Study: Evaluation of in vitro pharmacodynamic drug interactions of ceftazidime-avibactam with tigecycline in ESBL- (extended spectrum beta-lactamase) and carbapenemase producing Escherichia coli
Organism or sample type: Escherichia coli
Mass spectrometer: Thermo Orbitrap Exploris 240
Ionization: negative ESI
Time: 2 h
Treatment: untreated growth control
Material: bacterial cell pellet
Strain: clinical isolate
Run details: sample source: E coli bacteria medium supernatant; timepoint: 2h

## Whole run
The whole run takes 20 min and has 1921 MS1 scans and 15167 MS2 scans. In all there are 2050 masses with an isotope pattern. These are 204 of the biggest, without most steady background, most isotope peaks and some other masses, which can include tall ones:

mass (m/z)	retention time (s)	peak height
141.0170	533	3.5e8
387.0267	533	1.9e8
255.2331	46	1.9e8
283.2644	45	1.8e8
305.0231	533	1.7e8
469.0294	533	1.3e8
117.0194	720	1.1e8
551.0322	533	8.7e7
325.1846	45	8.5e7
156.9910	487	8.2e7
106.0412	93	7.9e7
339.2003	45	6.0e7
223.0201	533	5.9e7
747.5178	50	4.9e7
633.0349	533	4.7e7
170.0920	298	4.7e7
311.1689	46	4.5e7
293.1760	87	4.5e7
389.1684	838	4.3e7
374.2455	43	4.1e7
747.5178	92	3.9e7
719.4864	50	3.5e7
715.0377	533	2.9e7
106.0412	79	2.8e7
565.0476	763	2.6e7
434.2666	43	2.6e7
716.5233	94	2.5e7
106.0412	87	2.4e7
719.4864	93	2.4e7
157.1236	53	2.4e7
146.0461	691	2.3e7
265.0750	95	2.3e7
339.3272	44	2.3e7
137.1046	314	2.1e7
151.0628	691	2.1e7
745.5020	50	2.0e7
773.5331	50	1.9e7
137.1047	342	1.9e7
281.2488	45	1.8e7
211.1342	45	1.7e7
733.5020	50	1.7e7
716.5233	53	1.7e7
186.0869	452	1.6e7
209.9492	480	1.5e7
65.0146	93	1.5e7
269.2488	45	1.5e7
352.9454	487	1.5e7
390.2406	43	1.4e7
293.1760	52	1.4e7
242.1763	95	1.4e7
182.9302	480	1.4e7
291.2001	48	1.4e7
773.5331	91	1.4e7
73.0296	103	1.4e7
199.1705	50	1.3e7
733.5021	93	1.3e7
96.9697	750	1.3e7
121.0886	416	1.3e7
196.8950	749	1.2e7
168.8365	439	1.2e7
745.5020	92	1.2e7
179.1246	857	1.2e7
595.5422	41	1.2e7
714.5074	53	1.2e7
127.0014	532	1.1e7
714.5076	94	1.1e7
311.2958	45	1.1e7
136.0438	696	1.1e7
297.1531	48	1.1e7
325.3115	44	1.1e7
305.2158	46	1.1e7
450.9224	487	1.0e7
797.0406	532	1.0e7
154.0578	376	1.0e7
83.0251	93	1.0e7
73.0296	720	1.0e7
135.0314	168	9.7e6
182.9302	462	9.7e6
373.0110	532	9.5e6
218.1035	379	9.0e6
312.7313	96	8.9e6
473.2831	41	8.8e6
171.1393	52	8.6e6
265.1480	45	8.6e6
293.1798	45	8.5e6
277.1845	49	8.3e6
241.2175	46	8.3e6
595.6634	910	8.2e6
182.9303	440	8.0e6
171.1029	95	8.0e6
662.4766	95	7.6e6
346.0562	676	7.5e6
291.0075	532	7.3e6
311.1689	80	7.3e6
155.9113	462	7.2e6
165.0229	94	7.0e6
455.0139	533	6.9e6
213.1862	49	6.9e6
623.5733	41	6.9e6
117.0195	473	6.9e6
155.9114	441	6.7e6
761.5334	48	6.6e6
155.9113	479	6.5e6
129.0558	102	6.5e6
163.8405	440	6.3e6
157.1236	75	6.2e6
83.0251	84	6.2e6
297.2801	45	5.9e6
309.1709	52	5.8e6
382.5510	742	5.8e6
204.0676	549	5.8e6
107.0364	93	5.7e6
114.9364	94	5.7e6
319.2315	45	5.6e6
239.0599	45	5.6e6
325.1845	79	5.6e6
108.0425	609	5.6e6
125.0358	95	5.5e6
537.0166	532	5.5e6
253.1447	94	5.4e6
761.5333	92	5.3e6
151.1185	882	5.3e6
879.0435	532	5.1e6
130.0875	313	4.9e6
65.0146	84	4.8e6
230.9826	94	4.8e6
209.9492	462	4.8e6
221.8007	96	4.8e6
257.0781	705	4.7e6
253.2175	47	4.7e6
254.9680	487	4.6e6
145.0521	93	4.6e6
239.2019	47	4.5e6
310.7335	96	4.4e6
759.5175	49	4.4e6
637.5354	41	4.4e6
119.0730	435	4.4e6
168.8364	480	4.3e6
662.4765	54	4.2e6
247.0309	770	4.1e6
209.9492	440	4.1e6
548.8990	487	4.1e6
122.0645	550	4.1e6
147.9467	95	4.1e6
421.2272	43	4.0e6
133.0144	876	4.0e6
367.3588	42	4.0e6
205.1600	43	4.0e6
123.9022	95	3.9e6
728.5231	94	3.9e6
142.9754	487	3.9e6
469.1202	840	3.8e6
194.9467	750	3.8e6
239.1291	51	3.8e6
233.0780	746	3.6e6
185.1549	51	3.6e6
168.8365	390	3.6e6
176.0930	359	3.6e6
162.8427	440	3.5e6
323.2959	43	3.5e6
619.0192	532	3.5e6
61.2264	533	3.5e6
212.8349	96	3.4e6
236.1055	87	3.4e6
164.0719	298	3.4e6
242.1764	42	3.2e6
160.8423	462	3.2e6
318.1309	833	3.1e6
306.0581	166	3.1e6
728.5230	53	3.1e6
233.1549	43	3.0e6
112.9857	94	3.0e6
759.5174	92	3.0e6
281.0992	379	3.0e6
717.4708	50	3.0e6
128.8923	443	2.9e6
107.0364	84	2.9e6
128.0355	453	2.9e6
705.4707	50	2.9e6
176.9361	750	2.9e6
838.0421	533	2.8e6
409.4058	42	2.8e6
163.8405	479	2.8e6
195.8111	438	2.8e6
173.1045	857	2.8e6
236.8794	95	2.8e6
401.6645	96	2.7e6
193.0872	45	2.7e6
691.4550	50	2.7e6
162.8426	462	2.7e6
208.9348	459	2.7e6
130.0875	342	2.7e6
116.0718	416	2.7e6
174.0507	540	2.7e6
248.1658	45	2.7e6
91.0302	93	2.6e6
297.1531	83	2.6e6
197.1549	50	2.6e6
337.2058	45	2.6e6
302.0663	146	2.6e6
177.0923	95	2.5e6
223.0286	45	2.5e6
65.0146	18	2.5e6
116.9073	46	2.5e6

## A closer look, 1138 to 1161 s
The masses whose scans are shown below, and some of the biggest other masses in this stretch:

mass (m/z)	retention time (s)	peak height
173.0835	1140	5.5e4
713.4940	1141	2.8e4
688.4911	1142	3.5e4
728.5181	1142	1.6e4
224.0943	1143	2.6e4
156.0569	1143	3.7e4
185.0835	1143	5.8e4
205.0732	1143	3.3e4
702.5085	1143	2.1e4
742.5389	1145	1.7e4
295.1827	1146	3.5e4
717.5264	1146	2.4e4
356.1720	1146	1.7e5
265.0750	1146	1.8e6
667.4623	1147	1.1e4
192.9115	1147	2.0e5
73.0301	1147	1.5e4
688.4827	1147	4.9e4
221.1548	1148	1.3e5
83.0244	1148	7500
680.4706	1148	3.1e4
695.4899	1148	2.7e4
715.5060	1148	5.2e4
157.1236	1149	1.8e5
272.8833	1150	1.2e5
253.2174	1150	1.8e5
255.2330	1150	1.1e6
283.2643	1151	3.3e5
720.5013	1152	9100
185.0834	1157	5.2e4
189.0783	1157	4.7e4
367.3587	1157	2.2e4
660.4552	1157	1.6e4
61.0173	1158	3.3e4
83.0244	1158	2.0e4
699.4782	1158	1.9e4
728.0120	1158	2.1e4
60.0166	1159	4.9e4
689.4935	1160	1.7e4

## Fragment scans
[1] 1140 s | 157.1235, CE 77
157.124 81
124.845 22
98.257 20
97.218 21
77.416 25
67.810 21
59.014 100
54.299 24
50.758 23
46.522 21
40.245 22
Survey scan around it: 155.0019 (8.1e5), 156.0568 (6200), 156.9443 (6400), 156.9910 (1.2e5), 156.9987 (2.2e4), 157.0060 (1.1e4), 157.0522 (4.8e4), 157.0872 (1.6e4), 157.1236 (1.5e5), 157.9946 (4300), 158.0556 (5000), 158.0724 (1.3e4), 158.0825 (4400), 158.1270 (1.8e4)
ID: Composition C9H17O2-; not identified further. This scan alone may not settle the call. Much of the strong signal is not assigned to this ion. The spectrum may be mixed.

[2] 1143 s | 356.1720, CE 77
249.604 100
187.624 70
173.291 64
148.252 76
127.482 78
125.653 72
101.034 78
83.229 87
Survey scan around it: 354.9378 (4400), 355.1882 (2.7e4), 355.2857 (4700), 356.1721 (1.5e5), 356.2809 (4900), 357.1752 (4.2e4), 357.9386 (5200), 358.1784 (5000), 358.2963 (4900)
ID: Best ion formula, uncertain: C17H26NO7-. This scan alone may not settle the call. Much of the strong signal is not assigned to this ion.

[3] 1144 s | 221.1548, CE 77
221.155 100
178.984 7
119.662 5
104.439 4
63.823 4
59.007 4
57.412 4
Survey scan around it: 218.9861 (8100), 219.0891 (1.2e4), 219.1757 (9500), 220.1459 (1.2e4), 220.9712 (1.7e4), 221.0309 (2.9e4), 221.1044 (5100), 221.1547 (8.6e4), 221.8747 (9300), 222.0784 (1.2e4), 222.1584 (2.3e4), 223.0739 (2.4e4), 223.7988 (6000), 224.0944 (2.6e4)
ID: Best ion formula, uncertain: C14H21O2-. This scan alone may not settle the call.

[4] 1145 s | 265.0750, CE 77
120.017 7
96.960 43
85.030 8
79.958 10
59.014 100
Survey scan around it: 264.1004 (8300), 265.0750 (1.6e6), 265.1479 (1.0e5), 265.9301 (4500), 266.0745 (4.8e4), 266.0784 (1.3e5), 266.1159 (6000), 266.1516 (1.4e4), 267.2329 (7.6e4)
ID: Composition C10H17O6S-; not identified further. This scan alone may not settle the call.
Assigned peaks: 59.014: C2H3O2- | 85.030: C4H5O2- | 96.960: HO4S-

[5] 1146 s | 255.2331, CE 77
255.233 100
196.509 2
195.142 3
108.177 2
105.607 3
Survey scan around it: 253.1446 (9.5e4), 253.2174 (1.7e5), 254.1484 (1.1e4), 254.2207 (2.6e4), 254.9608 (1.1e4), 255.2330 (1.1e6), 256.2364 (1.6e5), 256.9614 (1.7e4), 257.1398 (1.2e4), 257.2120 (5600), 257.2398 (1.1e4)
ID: Composition C16H31O2-; not identified further. This scan alone may not settle the call.

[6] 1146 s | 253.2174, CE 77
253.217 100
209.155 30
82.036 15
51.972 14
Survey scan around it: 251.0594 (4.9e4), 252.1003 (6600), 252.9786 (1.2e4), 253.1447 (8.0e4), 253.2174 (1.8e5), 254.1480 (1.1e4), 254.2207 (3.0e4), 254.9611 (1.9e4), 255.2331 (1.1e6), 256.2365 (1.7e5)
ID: Likely formula C16H30O2 ([M-H]-, ion C16H29O2-).
Assigned peaks: 209.155: C13H21O2- | 253.217: C16H29O2- precursor

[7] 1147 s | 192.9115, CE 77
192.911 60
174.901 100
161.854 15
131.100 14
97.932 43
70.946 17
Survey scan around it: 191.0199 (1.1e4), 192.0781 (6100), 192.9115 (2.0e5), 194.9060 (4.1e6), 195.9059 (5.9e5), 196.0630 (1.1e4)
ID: Reads as inorganic or metal-containing ion. This scan alone may not settle the call.

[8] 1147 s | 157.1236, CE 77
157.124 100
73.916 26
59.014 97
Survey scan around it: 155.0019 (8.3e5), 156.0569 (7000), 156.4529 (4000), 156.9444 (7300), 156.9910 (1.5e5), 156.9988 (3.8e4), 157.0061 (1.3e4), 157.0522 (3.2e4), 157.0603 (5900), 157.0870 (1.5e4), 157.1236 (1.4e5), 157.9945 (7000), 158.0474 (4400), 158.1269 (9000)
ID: Likely formula C9H18O2 ([M-H]-, ion C9H17O2-). This scan alone may not settle the call. The spectrum may be mixed.
Possible structures for C9H18O2 [M-H]- (probability): 3,5,5-trimethyl-hexanoic acid, CC(CC(=O)O)CC(C)(C)C 16% | other 84%
Assigned peaks: 59.014: C2H3O2- | 157.124: C9H17O2- precursor

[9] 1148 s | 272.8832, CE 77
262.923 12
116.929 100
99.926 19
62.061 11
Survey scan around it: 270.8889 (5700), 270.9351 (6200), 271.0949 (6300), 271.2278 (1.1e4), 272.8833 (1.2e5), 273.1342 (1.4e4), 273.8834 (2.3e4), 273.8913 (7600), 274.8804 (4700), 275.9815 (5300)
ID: Reads as inorganic or metal-containing ion.

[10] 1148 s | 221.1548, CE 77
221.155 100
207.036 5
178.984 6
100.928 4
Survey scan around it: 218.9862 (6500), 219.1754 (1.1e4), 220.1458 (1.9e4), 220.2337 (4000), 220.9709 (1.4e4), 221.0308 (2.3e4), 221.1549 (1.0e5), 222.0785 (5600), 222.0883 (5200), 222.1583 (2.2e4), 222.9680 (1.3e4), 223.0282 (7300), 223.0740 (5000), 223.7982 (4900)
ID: Best ion formula, uncertain: C14H21O2-. May be an in-source fragment.

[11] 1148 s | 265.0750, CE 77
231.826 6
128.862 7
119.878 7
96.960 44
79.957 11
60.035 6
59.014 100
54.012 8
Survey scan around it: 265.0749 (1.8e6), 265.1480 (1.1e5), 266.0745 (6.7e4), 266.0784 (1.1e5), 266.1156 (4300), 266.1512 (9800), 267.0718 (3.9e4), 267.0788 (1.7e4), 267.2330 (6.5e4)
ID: Best ion formula, uncertain: C10H17O6S-. This scan alone may not settle the call.
Assigned peaks: 59.014: C2H3O2- | 96.960: HO4S-

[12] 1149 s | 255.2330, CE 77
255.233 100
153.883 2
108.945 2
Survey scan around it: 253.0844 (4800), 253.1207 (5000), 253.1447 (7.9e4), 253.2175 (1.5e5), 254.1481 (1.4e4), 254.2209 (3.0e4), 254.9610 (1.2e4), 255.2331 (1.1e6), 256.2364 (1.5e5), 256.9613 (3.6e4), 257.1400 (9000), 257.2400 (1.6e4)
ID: Composition C16H31O2-; not identified further. This scan alone may not settle the call.

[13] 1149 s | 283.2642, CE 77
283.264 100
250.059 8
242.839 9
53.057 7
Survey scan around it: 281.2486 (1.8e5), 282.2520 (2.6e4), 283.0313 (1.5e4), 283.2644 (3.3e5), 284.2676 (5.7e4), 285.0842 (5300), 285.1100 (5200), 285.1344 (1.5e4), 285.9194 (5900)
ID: Composition C18H35O2-; not identified further.

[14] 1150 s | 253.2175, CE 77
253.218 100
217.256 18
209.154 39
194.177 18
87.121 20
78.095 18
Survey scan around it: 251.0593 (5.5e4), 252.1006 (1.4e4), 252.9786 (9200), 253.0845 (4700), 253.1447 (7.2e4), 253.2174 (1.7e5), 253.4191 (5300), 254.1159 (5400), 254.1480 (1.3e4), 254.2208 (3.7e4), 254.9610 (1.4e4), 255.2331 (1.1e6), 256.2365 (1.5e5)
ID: Likely formula C16H30O2 ([M-H]-, ion C16H29O2-).

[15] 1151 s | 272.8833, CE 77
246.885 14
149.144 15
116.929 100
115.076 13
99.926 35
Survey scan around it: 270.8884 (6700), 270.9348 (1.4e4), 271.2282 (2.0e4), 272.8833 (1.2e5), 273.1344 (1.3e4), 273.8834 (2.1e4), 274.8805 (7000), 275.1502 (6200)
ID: Reads as inorganic or metal-containing ion.

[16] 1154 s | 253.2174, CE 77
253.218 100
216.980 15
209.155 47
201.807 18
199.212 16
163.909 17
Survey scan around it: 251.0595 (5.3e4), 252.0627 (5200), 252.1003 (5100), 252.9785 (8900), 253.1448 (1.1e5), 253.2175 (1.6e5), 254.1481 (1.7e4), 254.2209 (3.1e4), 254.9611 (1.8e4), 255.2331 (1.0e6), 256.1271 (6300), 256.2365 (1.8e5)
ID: A weak lead: FA 16:1, C16H30O2, [M-H]-.

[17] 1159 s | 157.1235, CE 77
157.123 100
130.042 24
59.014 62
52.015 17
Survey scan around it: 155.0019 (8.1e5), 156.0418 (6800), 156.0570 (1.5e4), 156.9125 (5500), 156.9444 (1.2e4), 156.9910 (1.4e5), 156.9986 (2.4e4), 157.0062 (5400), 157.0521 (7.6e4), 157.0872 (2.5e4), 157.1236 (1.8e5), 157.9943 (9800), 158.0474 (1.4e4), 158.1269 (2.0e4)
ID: Likely formula C9H18O2 ([M-H]-, ion C9H17O2-). The spectrum may be mixed.
Possible structures for C9H18O2 [M-H]- (probability): Heptyl acetate, CCCCCCCOC(C)=O 28% | other 72%
Assigned peaks: 59.014: C2H3O2- | 157.123: C9H17O2- precursor

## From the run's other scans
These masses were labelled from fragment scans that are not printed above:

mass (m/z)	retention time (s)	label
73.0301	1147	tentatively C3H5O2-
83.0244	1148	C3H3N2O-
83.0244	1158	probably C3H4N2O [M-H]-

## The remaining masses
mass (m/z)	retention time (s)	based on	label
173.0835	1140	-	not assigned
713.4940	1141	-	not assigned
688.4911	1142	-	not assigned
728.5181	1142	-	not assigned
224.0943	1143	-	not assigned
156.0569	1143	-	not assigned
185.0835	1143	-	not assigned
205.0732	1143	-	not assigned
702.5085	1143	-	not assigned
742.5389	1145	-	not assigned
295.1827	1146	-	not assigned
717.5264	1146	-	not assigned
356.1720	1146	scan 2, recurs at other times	tentatively C17H26NO7- (the spectrum may be mixed) (perhaps background, or a peak's tail)
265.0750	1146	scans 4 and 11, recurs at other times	probably C10H17O6S- (perhaps background, or a peak's tail)
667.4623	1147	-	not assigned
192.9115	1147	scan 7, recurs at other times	probably an inorganic or metal-containing ion (perhaps background, or a peak's tail)
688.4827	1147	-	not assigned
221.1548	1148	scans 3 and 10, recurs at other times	tentatively C14H21O2- (perhaps background, or a peak's tail)
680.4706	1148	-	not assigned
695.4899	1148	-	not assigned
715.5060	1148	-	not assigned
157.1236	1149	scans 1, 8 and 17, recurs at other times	probably C9H18O2 [M-H]- (the spectrum may be mixed) (perhaps background, or a peak's tail)
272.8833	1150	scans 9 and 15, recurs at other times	probably an inorganic or metal-containing ion (perhaps background, or a peak's tail)
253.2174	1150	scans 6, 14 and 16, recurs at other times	tentatively FA 16:1, C16H30O2 [M-H]- (perhaps background, or a peak's tail)
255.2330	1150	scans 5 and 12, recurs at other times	probably C16H31O2- (perhaps background, or a peak's tail)
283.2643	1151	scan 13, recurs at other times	probably C18H35O2- (perhaps background, or a peak's tail)
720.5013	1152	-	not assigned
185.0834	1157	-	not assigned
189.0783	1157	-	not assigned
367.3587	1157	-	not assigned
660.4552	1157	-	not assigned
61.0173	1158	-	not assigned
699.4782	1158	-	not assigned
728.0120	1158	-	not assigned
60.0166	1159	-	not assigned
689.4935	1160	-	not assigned